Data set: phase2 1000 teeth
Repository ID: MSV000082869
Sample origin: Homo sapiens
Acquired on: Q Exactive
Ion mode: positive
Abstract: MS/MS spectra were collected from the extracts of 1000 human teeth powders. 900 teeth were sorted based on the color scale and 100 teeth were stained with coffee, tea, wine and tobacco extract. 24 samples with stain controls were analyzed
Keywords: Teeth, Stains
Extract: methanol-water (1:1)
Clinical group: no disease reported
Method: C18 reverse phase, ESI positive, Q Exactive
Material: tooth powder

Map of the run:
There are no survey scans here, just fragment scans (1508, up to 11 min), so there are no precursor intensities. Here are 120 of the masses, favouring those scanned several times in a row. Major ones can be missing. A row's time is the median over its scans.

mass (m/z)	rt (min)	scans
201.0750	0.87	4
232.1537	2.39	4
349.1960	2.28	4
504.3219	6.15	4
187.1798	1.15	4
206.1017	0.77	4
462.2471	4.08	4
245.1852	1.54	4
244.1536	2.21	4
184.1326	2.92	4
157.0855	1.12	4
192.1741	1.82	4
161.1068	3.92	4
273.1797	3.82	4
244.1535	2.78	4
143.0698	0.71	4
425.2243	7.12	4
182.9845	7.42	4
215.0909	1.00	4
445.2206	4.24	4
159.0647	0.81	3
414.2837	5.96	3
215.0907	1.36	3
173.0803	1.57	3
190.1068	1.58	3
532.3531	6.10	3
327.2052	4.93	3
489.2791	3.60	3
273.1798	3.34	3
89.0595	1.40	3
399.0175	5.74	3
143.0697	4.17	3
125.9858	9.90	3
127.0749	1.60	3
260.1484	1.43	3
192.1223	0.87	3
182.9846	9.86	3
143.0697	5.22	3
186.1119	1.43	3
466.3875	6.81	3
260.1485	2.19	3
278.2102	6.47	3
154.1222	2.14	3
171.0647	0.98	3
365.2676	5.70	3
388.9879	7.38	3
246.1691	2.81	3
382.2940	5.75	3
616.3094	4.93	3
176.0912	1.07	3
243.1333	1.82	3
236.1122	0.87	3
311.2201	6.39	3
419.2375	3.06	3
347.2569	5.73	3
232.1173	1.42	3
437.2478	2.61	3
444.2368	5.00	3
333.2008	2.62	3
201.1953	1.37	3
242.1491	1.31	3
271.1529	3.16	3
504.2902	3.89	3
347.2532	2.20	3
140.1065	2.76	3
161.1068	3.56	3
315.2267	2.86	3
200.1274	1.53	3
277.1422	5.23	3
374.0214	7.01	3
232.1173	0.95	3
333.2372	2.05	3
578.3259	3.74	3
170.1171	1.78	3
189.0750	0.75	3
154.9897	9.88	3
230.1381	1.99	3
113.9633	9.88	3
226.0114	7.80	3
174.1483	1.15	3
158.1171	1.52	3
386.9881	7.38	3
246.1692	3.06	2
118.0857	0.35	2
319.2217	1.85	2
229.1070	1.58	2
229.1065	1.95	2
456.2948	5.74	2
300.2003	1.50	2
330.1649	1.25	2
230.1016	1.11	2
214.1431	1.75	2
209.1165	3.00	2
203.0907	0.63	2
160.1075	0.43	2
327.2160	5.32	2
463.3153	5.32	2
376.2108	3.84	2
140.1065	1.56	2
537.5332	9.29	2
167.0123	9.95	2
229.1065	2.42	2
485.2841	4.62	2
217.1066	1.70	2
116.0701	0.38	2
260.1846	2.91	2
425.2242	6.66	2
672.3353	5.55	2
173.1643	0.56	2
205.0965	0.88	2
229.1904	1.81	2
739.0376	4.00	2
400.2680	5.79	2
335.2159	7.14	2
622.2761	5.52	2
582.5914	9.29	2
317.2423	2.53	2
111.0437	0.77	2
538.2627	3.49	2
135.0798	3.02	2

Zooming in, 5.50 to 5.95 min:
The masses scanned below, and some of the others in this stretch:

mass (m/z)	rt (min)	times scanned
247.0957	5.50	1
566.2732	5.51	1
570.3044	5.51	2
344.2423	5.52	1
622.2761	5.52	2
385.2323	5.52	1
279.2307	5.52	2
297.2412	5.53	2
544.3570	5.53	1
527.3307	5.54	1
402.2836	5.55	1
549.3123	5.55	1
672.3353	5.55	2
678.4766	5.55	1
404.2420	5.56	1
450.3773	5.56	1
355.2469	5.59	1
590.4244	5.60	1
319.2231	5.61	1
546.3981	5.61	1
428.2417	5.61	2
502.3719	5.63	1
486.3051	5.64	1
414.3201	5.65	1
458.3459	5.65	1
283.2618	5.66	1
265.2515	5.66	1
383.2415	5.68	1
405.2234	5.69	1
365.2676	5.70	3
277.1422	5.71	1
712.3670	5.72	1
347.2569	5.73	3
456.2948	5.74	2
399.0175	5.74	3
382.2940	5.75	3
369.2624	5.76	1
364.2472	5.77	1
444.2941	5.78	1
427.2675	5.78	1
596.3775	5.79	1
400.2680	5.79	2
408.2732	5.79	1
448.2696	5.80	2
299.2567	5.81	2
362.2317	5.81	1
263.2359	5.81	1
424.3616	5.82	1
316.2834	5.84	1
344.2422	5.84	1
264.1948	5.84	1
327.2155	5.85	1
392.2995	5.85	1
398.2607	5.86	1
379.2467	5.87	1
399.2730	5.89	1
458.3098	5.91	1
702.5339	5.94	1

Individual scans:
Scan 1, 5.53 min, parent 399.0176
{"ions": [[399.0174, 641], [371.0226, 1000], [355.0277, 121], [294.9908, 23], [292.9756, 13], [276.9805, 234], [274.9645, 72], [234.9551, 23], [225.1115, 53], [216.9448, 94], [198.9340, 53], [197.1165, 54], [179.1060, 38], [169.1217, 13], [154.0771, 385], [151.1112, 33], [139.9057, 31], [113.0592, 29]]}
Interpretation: Losses from the precursor: CO to 371.0226, CO2 to 355.0277.

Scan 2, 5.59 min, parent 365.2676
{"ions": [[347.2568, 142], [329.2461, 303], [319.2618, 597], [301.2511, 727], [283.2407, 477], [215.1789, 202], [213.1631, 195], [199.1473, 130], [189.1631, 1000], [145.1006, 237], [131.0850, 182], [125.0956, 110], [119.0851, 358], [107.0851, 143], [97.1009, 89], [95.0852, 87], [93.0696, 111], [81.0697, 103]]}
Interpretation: Ion C22H37O4+, likely [M+H]+ of C22H36O4; structure open.
Assigned peaks:
- 347.2568 C22H35O3+ (loss of H2O)
- 329.2461 C22H33O2+ (loss of 2 H2O)
- 319.2618 C21H35O2+ (loss of CH2O2)
- 301.2511 C21H33O+ (loss of CH2O2 + H2O)
- 283.2407 C21H31+
- 215.1789 C16H23+ (loss of C6H14O4)
- 199.1473 C15H19+
- 189.1631 C14H21+ (loss of C8H16O4)
- 145.1006 C11H13+
- 131.0850 C10H11+
- 125.0956 C8H13O+
- 119.0851 C9H11+
- 107.0851 C8H11+
- 97.1009 C7H13+
- 95.0852 C7H11+
- 93.0696 C7H9+
- 81.0697 C6H9+

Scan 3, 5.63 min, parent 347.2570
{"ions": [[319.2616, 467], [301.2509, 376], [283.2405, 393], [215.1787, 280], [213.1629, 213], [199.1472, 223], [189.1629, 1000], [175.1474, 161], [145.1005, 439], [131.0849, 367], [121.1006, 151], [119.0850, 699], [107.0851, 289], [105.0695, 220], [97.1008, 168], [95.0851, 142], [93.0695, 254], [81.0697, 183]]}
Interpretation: Elutes with scan 2, and the two masses fit one molecule, C22H36O4, as [M+H]+ there and [M+H-H2O]+ here. That would make the ion C22H35O3+.
Assigned peaks:
- 301.2509 C21H33O+ (loss of CH2O2)
- 283.2405 C21H31+ (loss of CH2O2 + H2O)
- 215.1787 C16H23+ (loss of C6H12O3)
- 213.1629 C16H21+ (loss of C6H14O3)
- 199.1472 C15H19+ (loss of C7H16O3)
- 189.1629 C14H21+ (loss of C8H14O3)
- 175.1474 C13H19+ (loss of C9H16O3)
- 145.1005 C11H13+
- 131.0849 C10H11+
- 121.1006 C9H13+
- 119.0850 C9H11+
- 107.0851 C8H11+
- 105.0695 C8H9+
- 95.0851 C7H11+
- 93.0695 C7H9+
- 81.0697 C6H9+

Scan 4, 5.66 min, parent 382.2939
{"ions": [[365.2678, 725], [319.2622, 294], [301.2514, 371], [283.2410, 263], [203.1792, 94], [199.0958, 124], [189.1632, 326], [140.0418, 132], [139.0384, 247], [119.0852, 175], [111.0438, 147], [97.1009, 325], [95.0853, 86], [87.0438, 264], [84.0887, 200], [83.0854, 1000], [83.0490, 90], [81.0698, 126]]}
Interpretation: Elutes with scan 2, and the two masses fit one molecule, C22H36O4, as [M+H]+ there and [M+NH4]+ here. That would make the ion C22H40NO4+.
Assigned peaks:
- 365.2678 C22H37O4+ (loss of NH3)
- 319.2622 C21H35O2+ (loss of CH5NO2)
- 301.2514 C21H33O+
- 283.2410 C21H31+
- 203.1792 C15H23+ (loss of C7H17NO4)
- 199.0958 C10H15O4+ (loss of C12H25N)
- 189.1632 C14H21+ (loss of C8H19NO4)
- 139.0384 C7H7O3+
- 119.0852 C9H11+
- 111.0438 C6H7O2+
- 97.1009 C7H13+
- 95.0853 C7H11+
- 87.0438 C4H7O2+
- 83.0854 C6H11+
- 83.0490 C5H7O+
- 81.0698 C6H9+

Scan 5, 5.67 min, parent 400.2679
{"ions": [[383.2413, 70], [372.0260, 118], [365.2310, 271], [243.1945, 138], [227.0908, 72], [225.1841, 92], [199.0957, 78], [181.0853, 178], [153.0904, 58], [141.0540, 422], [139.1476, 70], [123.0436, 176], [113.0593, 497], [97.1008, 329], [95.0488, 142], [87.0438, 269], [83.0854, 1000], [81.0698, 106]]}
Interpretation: Ion C21H38NO6+, likely [M+NH4]+ of C21H34O6; structure open.
Assigned peaks:
- 383.2413 C21H35O6+ (loss of NH3)
- 365.2310 C21H33O5+ (loss of H2O + NH3)
- 243.1945 C14H27O3+ (loss of C7H11NO3)
- 227.0908 C11H15O5+ (loss of C10H23NO)
- 225.1841 C14H25O2+ (loss of C7H13NO4)
- 199.0957 C10H15O4+
- 181.0853 C10H13O3+
- 153.0904 C9H13O2+
- 141.0540 C7H9O3+
- 139.1476 C10H19+
- 123.0436 C7H7O2+
- 113.0593 C6H9O2+
- 97.1008 C7H13+
- 95.0488 C6H7O+
- 87.0438 C4H7O2+
- 83.0854 C6H11+
- 81.0698 C6H9+

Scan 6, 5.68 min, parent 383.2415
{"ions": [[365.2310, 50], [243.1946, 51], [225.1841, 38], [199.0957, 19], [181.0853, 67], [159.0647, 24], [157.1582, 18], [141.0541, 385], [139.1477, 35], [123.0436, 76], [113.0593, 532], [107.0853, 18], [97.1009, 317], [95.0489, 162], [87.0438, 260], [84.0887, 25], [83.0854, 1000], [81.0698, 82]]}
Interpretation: Best ion formula, uncertain: C21H35O6+.
Assigned peaks:
- 365.2310 C21H33O5+ (loss of H2O)
- 243.1946 C14H27O3+ (loss of C7H8O3)
- 181.0853 C10H13O3+
- 141.0541 C7H9O3+
- 123.0436 C7H7O2+
- 113.0593 C6H9O2+
- 97.1009 C7H13+
- 95.0489 C6H7O+
- 87.0438 C4H7O2+
- 83.0854 C6H11+
- 81.0698 C6H9+

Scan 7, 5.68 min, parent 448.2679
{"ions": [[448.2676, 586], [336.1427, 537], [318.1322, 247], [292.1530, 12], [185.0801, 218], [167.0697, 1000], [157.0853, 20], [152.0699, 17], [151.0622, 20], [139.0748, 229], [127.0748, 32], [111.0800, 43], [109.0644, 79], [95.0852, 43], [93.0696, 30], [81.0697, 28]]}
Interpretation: Ion formula C25H38NO6+; adduct and structure open.
Assigned peaks:
- 448.2676 C25H38NO6+ (precursor)
- 336.1427 C17H22NO6+ (loss of C8H16)
- 318.1322 C17H20NO5+ (loss of C8H18O)
- 185.0801 C9H13O4+
- 167.0697 C9H11O3+
- 139.0748 C8H11O2+
- 111.0800 C7H11O+
- 109.0644 C7H9O+
- 95.0852 C7H11+

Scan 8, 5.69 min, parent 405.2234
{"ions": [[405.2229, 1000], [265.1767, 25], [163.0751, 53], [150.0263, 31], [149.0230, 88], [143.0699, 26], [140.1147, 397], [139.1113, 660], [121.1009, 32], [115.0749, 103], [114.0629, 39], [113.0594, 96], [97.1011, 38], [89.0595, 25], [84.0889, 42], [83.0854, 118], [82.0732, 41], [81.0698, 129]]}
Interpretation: Ion C21H34NaO6+, likely [M+Na]+ of C21H34O6; structure open. Another ion of the same compound would help confirm this.
Assigned peaks:
- 405.2229 C21H34NaO6+ (precursor)
- 163.0751 C10H11O2+
- 149.0230 C8H5O3+
- 139.1113 C9H15O+
- 121.1009 C9H13+
- 115.0749 C6H11O2+
- 113.0594 C6H9O2+
- 97.1011 C7H13+
- 83.0854 C6H11+
- 81.0698 C6H9+

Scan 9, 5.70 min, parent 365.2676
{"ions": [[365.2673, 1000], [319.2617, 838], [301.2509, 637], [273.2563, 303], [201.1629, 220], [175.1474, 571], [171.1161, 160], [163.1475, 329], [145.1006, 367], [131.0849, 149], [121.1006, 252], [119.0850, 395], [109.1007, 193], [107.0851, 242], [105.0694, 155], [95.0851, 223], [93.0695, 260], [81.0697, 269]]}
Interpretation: Ion formula C22H37O4+; adduct and structure open.
Assigned peaks:
- 365.2673 C22H37O4+ (precursor)
- 319.2617 C21H35O2+ (loss of CH2O2)
- 301.2509 C21H33O+ (loss of CH2O2 + H2O)
- 273.2563 C20H33+ (loss of C2H4O4)
- 201.1629 C15H21+ (loss of C7H16O4)
- 175.1474 C13H19+ (loss of C9H18O4)
- 171.1161 C13H15+
- 163.1475 C12H19+
- 145.1006 C11H13+
- 131.0849 C10H11+
- 121.1006 C9H13+
- 119.0850 C9H11+
- 109.1007 C8H13+
- 107.0851 C8H11+
- 105.0694 C8H9+
- 95.0851 C7H11+
- 93.0695 C7H9+
- 81.0697 C6H9+

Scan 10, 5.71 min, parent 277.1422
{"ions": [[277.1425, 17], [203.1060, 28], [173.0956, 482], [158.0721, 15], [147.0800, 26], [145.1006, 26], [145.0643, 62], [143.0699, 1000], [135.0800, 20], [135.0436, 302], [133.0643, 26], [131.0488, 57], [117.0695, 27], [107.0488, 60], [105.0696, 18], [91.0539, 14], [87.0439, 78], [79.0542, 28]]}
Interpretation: Best ion formula, uncertain: C16H21O4+.
Assigned peaks:
- 277.1425 C16H21O4+ (precursor)
- 173.0956 C12H13O+ (loss of C4H8O3)
- 145.0643 C10H9O+ (loss of C6H12O3)
- 143.0699 C7H11O3+ (loss of C9H10O)
- 135.0436 C8H7O2+ (loss of C8H14O2)
- 131.0488 C9H7O+ (loss of C7H14O3)
- 107.0488 C7H7O+ (loss of C9H14O3)
- 87.0439 C4H7O2+ (loss of C12H14O2)

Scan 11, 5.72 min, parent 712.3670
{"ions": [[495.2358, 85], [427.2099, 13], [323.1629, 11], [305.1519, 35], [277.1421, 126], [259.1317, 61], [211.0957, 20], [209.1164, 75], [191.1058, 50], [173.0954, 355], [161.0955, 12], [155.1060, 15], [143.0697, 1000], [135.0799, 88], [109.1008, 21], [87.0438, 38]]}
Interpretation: Best ion formula, uncertain: C37H55NNaO11+. Another ion of the same compound would help confirm this.
Assigned peaks:
- 495.2358 C29H35O7+
- 277.1421 C16H21O4+
- 259.1317 C16H19O3+
- 209.1164 C12H17O3+
- 191.1058 C12H15O2+
- 173.0954 C12H13O+
- 143.0697 C7H11O3+
- 135.0799 C9H11O+

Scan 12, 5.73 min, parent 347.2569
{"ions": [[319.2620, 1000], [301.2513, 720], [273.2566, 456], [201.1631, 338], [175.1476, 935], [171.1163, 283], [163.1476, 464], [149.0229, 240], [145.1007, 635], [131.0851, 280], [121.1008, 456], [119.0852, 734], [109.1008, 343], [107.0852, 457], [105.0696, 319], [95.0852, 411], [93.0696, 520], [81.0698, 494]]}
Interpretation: Elutes with scan 2, and the two masses fit one molecule, C22H36O4, as [M+H]+ there and [M+H-H2O]+ here. So this ion is probably C22H35O3+.
Assigned peaks:
- 301.2513 C21H33O+ (loss of CH2O2)
- 201.1631 C15H21+ (loss of C7H14O3)
- 175.1476 C13H19+ (loss of C9H16O3)
- 171.1163 C13H15+ (loss of C9H20O3)
- 163.1476 C12H19+ (loss of C10H16O3)
- 145.1007 C11H13+
- 131.0851 C10H11+
- 121.1008 C9H13+
- 119.0852 C9H11+
- 109.1008 C8H13+
- 107.0852 C8H11+
- 105.0696 C8H9+
- 95.0852 C7H11+
- 93.0696 C7H9+
- 81.0698 C6H9+

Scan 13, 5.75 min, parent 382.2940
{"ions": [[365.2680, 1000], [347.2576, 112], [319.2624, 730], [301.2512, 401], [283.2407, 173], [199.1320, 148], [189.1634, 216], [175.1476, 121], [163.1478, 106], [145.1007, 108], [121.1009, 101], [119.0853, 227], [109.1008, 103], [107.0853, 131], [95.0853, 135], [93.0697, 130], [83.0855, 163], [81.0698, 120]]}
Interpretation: Comes out with scan 2, and together they fit one molecule, C22H36O4, as [M+H]+ there and [M+NH4]+ here. So this ion is probably C22H40NO4+.
Assigned peaks:
- 365.2680 C22H37O4+ (loss of NH3)
- 347.2576 C22H35O3+ (loss of H2O + NH3)
- 319.2624 C21H35O2+ (loss of CH5NO2)
- 301.2512 C21H33O+
- 283.2407 C21H31+
- 199.1320 C11H19O3+ (loss of C11H21NO)
- 189.1634 C14H21+ (loss of C8H19NO4)
- 175.1476 C13H19+
- 163.1478 C12H19+
- 145.1007 C11H13+
- 121.1009 C9H13+
- 119.0853 C9H11+
- 109.1008 C8H13+
- 107.0853 C8H11+
- 95.0853 C7H11+
- 93.0697 C7H9+
- 83.0855 C6H11+
- 81.0698 C6H9+

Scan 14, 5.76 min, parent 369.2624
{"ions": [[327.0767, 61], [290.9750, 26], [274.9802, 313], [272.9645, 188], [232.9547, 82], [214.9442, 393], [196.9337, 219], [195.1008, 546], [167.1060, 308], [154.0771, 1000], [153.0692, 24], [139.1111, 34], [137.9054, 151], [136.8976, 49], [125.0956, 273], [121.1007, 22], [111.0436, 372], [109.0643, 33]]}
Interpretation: Best ion formula, uncertain: C21H37O5+. Another ion of the same compound would help confirm this.
Assigned peaks:
- 195.1008 C11H15O3+ (loss of C10H22O2)
- 167.1060 C10H15O2+
- 154.0771 C12H10+•
- 125.0956 C8H13O+
- 111.0436 C6H7O2+

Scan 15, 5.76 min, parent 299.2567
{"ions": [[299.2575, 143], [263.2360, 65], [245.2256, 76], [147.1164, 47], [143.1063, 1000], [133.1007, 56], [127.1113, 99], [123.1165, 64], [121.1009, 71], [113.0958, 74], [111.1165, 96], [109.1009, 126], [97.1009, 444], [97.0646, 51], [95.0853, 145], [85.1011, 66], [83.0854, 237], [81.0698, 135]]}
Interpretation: Ion formula C18H35O3+; adduct and structure open.
Assigned peaks:
- 299.2575 C18H35O3+ (precursor)
- 263.2360 C18H31O+ (loss of 2 H2O)
- 245.2256 C18H29+ (loss of 3 H2O)
- 147.1164 C11H15+
- 143.1063 C8H15O2+ (loss of C10H20O)
- 133.1007 C10H13+
- 127.1113 C8H15O+ (loss of C10H20O2)
- 123.1165 C9H15+ (loss of C9H20O3)
- 121.1009 C9H13+
- 113.0958 C7H13O+ (loss of C11H22O2)
- 111.1165 C8H15+ (loss of C10H20O3)
- 109.1009 C8H13+ (loss of C10H22O3)
- 97.1009 C7H13+
- 97.0646 C6H9O+
- 95.0853 C7H11+
- 85.1011 C6H13+
- 83.0854 C6H11+
- 81.0698 C6H9+

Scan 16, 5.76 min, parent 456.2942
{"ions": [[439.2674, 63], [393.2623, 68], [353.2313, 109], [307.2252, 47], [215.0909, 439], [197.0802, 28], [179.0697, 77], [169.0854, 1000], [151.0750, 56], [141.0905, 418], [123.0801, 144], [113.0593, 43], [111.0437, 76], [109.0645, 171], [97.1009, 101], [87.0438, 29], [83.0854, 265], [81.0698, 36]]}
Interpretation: Best ion formula, uncertain: C24H42NO7+. Another ion of the same compound would help confirm this.
Assigned peaks:
- 439.2674 C24H39O7+ (loss of NH3)
- 393.2623 C23H37O5+ (loss of CH5NO2)
- 353.2313 C20H33O5+ (loss of C4H9NO2)
- 307.2252 C19H31O3+ (loss of C5H11NO4)
- 215.0909 C10H15O5+
- 179.0697 C10H11O3+
- 169.0854 C9H13O3+
- 151.0750 C9H11O2+
- 141.0905 C8H13O2+
- 123.0801 C8H11O+
- 113.0593 C6H9O2+
- 111.0437 C6H7O2+
- 109.0645 C7H9O+
- 97.1009 C7H13+
- 83.0854 C6H11+

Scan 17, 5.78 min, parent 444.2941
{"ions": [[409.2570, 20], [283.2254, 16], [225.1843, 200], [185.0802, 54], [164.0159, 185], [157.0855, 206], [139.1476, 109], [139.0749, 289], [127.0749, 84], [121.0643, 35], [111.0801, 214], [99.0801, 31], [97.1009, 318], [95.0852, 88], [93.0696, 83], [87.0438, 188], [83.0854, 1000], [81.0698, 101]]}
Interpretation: Ranked ion formulas (unconfirmed): C23H42NO7+ 0.89. Assuming C23H42NO7+: fragments: 225.1843 C14H25O2+, 185.0802 C9H13O4+, 157.0855 C8H13O3+, 139.1476 C10H19+, 139.0749 C8H11O2+, 127.0749 C7H11O2+, 111.0801 C7H11O+, 97.1009 C7H13+, 95.0852 C7H11+, 93.0696 C7H9+, 87.0438 C4H7O2+, 83.0854 C6H11+, 81.0698 C6H9+.

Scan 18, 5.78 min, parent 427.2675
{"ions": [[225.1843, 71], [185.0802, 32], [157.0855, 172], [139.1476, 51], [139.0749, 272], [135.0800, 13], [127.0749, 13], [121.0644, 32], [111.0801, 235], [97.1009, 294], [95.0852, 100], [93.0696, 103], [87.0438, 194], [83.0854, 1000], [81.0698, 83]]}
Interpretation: Best ion formula, uncertain: C23H39O7+.
Assigned peaks:
- 225.1843 C14H25O2+
- 157.0855 C8H13O3+
- 139.1476 C10H19+
- 139.0749 C8H11O2+
- 111.0801 C7H11O+
- 97.1009 C7H13+
- 95.0852 C7H11+
- 93.0696 C7H9+
- 87.0438 C4H7O2+
- 83.0854 C6H11+
- 81.0698 C6H9+

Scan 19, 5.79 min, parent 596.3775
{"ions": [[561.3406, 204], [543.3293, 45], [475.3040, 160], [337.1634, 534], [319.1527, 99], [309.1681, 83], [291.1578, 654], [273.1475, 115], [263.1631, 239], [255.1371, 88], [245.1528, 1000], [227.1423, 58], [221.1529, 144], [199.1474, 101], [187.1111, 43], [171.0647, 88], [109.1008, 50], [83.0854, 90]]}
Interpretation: Best ion formula, uncertain: C32H54NO9+.
Assigned peaks:
- 561.3406 C32H49O8+ (loss of H2O + NH3)
- 543.3293 C32H47O7+ (loss of 2 H2O + NH3)
- 475.3040 C28H43O6+ (loss of C4H11NO3)
- 337.1634 C18H25O6+
- 319.1527 C18H23O5+
- 309.1681 C17H25O5+
- 291.1578 C17H23O4+
- 273.1475 C17H21O3+
- 263.1631 C16H23O3+
- 255.1371 C17H19O2+
- 245.1528 C16H21O2+
- 227.1423 C16H19O+
- 221.1529 C14H21O2+
- 199.1474 C15H19+
- 187.1111 C13H15O+
- 171.0647 C8H11O4+
- 109.1008 C8H13+
- 83.0854 C6H11+
Ranked candidates for C32H50O9 [M+NH4]+:
- CCCC(CC(=O)O)C1=C2OC(C(C)(C)O)CC23CC(CC(O)C(C)(C)O)C(C)(C)C(C(=O)C(C)CC)(C1=O)C3=O, p=14%
- other, p=86%

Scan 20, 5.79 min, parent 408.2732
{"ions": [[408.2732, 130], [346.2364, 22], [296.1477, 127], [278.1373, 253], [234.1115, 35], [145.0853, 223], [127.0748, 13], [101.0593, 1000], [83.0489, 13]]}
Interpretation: Ion C23H38NO5+, likely [M+H]+ of C23H37NO5; structure open.
Assigned peaks:
- 408.2732 C23H38NO5+ (precursor)
- 296.1477 C15H22NO5+ (loss of C8H16)
- 278.1373 C15H20NO4+ (loss of C8H18O)
- 145.0853 C7H13O3+
- 101.0593 C5H9O2+

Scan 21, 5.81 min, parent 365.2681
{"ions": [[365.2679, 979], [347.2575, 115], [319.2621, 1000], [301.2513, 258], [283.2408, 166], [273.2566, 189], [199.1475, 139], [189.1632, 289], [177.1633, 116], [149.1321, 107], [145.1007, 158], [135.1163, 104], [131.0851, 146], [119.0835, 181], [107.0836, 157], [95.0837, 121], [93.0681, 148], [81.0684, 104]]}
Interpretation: Ion formula C22H37O4+; adduct and structure open.
Assigned peaks:
- 365.2679 C22H37O4+ (precursor)
- 347.2575 C22H35O3+ (loss of H2O)
- 319.2621 C21H35O2+ (loss of CH2O2)
- 301.2513 C21H33O+ (loss of CH2O2 + H2O)
- 283.2408 C21H31+
- 273.2566 C20H33+ (loss of C2H4O4)
- 199.1475 C15H19+
- 189.1632 C14H21+ (loss of C8H16O4)
- 177.1633 C13H21+ (loss of C9H16O4)
- 149.1321 C11H17+
- 145.1007 C11H13+
- 135.1163 C10H15+
- 131.0851 C10H11+

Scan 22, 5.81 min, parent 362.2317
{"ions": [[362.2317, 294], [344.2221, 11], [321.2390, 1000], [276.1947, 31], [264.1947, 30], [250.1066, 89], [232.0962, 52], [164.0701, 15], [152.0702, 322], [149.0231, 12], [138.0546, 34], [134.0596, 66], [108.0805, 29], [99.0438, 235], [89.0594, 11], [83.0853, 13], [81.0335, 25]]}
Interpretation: Ion C21H32NO4+, likely [M+H]+ of C21H31NO4; structure open. Much of the strong signal is not assigned to this ion.

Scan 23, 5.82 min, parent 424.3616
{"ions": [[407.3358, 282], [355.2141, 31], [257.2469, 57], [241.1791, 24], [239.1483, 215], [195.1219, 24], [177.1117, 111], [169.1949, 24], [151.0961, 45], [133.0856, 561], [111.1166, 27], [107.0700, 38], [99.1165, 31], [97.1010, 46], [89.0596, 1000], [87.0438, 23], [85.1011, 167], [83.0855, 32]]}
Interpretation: [M+NH4]+ of C22H46O6; probably Laureth-5, CCCCCCCCCCCCOCCOCCOCCOCCOCCO or a near isomer. Likely class: Organooxygen compounds.
Assigned peaks:
- 407.3358 C22H47O6+ (loss of NH3)
- 239.1483 C10H23O6+ (loss of C12H27N)
- 151.0961 C6H15O4+
- 97.1010 C7H13+
- 85.1011 C6H13+

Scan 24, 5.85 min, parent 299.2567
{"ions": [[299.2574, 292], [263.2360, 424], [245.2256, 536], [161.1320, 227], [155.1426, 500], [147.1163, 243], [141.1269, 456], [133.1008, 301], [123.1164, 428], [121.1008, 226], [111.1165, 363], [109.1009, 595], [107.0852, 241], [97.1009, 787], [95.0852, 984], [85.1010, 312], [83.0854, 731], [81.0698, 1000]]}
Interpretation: Level 3: related to FA 18:2, with +H2O (+18.0106 Da). Ion formula C18H35O3+. Suggests water added: a hydrated form, or a less dehydrated ion of the same compound. The link is tentative.
Assigned peaks:
- 299.2574 C18H35O3+ (precursor)
- 263.2360 C18H31O+ (loss of 2 H2O)
- 245.2256 C18H29+ (loss of 3 H2O)
- 161.1320 C12H17+
- 155.1426 C10H19O+ (loss of C8H16O2)
- 147.1163 C11H15+
- 141.1269 C9H17O+ (loss of C9H18O2)
- 133.1008 C10H13+
- 123.1164 C9H15+ (loss of C9H20O3)
- 121.1008 C9H13+
- 111.1165 C8H15+ (loss of C10H20O3)
- 109.1009 C8H13+ (loss of C10H22O3)
- 107.0852 C8H11+
- 97.1009 C7H13+
- 95.0852 C7H11+
- 85.1010 C6H13+
- 83.0854 C6H11+
- 81.0698 C6H9+

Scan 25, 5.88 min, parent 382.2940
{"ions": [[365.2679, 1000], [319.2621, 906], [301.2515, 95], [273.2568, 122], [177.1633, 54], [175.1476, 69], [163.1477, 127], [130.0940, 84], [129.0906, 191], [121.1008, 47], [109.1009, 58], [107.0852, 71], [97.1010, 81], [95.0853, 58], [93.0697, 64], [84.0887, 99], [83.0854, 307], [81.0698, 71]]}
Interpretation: This mass peaks at the same time as that of scan 2, and together they fit one molecule, C22H36O4, as [M+H]+ there and [M+NH4]+ here. That would make the ion C22H40NO4+.
Assigned peaks:
- 365.2679 C22H37O4+ (loss of NH3)
- 319.2621 C21H35O2+ (loss of CH5NO2)
- 301.2515 C21H33O+
- 273.2568 C20H33+ (loss of C2H7NO4)
- 177.1633 C13H21+
- 175.1476 C13H19+
- 163.1477 C12H19+
- 129.0906 C7H13O2+
- 121.1008 C9H13+
- 109.1009 C8H13+
- 107.0852 C8H11+
- 97.1010 C7H13+
- 95.0853 C7H11+
- 93.0697 C7H9+
- 83.0854 C6H11+
- 81.0698 C6H9+

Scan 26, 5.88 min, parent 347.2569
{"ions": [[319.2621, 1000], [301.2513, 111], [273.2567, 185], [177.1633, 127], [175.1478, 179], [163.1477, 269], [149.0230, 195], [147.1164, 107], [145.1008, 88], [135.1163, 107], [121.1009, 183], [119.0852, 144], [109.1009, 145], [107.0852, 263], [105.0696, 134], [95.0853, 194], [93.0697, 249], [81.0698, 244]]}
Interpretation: This mass peaks at the same time as that of scan 2, and the two masses fit one molecule, C22H36O4, as [M+H]+ there and [M+H-H2O]+ here. That would make the ion C22H35O3+.
Assigned peaks:
- 319.2621 C21H35O2+ (loss of CO)
- 301.2513 C21H33O+ (loss of CH2O2)
- 273.2567 C20H33+ (loss of C2H2O3)
- 177.1633 C13H21+ (loss of C9H14O3)
- 175.1478 C13H19+ (loss of C9H16O3)
- 163.1477 C12H19+ (loss of C10H16O3)
- 149.0230 C8H5O3+ (loss of C14H30)
- 147.1164 C11H15+
- 145.1008 C11H13+
- 135.1163 C10H15+
- 121.1009 C9H13+
- 119.0852 C9H11+
- 109.1009 C8H13+
- 107.0852 C8H11+
- 105.0696 C8H9+
- 95.0853 C7H11+
- 93.0697 C7H9+
- 81.0698 C6H9+

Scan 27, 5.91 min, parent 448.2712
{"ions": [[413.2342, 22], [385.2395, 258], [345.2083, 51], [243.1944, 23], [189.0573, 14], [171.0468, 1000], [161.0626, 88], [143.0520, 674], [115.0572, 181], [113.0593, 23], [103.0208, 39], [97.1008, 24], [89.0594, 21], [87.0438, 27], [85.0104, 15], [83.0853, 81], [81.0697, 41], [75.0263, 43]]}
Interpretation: Ranked ion formulas (unconfirmed): C22H42NO6S+ 0.86. If right, neutral C22H41NO6S, [M+H]+. Assuming C22H42NO6S+: peaks explained: 385.2395 C21H37O4S+, 345.2083 C18H33O4S+, 171.0468 C8H11O2S+, 161.0626 C7H13O2S+, 143.0520 C7H11OS+, 115.0572 C6H11S+, 83.0853 C6H11+, 81.0697 C6H9+, 75.0263 C3H7S+.

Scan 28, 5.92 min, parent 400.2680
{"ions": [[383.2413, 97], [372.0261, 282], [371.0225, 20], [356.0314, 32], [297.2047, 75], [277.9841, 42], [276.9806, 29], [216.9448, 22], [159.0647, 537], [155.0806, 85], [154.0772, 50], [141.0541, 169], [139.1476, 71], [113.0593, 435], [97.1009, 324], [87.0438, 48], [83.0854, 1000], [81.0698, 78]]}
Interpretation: Ion C21H38NO6+, likely [M+NH4]+ of C21H34O6; structure open.
Assigned peaks:
- 383.2413 C21H35O6+ (loss of NH3)
- 297.2047 C17H29O4+ (loss of C4H9NO2)
- 159.0647 C7H11O4+
- 141.0541 C7H9O3+
- 139.1476 C10H19+
- 113.0593 C6H9O2+
- 97.1009 C7H13+
- 87.0438 C4H7O2+
- 83.0854 C6H11+
- 81.0698 C6H9+

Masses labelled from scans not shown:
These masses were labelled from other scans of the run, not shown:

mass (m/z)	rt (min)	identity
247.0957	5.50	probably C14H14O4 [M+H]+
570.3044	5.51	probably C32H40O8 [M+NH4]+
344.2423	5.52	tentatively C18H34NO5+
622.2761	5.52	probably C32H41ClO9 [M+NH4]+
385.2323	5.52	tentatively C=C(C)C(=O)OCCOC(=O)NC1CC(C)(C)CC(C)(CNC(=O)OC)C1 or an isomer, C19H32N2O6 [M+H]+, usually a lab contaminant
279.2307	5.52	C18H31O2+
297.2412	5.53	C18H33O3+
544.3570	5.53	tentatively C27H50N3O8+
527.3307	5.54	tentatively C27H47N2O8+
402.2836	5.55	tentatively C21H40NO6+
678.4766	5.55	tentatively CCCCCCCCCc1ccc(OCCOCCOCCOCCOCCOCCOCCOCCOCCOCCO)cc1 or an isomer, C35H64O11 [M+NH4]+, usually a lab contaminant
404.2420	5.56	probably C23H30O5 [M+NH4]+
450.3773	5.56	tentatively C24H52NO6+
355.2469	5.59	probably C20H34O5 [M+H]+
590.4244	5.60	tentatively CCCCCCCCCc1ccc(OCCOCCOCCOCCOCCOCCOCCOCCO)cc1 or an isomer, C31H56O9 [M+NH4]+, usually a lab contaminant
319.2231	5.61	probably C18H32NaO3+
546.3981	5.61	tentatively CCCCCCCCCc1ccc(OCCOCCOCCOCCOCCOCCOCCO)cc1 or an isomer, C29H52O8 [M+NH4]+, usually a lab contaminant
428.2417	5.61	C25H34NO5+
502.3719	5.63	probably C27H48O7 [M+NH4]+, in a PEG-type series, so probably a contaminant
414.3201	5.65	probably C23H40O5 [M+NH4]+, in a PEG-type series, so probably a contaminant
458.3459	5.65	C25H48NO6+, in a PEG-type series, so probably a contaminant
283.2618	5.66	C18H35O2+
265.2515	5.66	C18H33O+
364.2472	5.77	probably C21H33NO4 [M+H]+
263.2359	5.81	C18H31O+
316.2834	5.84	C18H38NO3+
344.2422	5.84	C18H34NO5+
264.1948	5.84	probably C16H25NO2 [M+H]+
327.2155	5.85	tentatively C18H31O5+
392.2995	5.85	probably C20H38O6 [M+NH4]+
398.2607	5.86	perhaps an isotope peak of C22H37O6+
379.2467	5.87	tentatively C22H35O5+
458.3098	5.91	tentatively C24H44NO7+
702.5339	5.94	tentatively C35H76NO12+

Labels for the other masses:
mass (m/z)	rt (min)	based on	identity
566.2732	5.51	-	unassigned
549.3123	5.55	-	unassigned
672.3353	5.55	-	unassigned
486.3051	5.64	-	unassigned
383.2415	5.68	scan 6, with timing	probably [M+H]+ of the molecule that gives 405.2234 (C21H34O6)
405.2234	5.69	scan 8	probably C21H34O6 [M+Na]+
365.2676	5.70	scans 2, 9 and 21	probably C22H36O4 [M+H]+
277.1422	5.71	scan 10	tentatively C16H21O4+
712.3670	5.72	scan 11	tentatively C37H55NNaO11+
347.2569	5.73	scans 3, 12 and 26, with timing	probably [M+H-H2O]+ of the molecule that gives 365.2676 (C22H36O4)
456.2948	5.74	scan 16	tentatively C24H42NO7+
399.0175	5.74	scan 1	unassigned
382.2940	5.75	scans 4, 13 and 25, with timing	probably [M+NH4]+ of the molecule that gives 365.2676 (C22H36O4)
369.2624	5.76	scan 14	tentatively C21H37O5+
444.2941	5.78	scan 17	unassigned
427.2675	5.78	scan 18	tentatively C23H39O7+
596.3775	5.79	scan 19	tentatively C32H54NO9+
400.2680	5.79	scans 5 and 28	probably C21H34O6 [M+NH4]+
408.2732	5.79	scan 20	probably C23H37NO5 [M+H]+
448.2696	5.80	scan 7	C25H38NO6+
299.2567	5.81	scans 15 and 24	C18H35O3+
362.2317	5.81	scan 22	probably C21H31NO4 [M+H]+ (the spectrum may be mixed)
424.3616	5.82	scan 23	likely Laureth-5 or an isomer, C22H46O6 [M+NH4]+, usually a lab contaminant
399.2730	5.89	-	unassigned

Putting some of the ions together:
- At 5.69 min, 2 masses probably come from one molecule, C21H34O6: 405.2234 [M+Na]+ and 383.2415 [M+H]+.
- At 5.70 min, 3 masses probably come from one molecule, C22H36O4: 365.2676 [M+H]+, 382.2940 [M+NH4]+ and 347.2569 [M+H-H2O]+.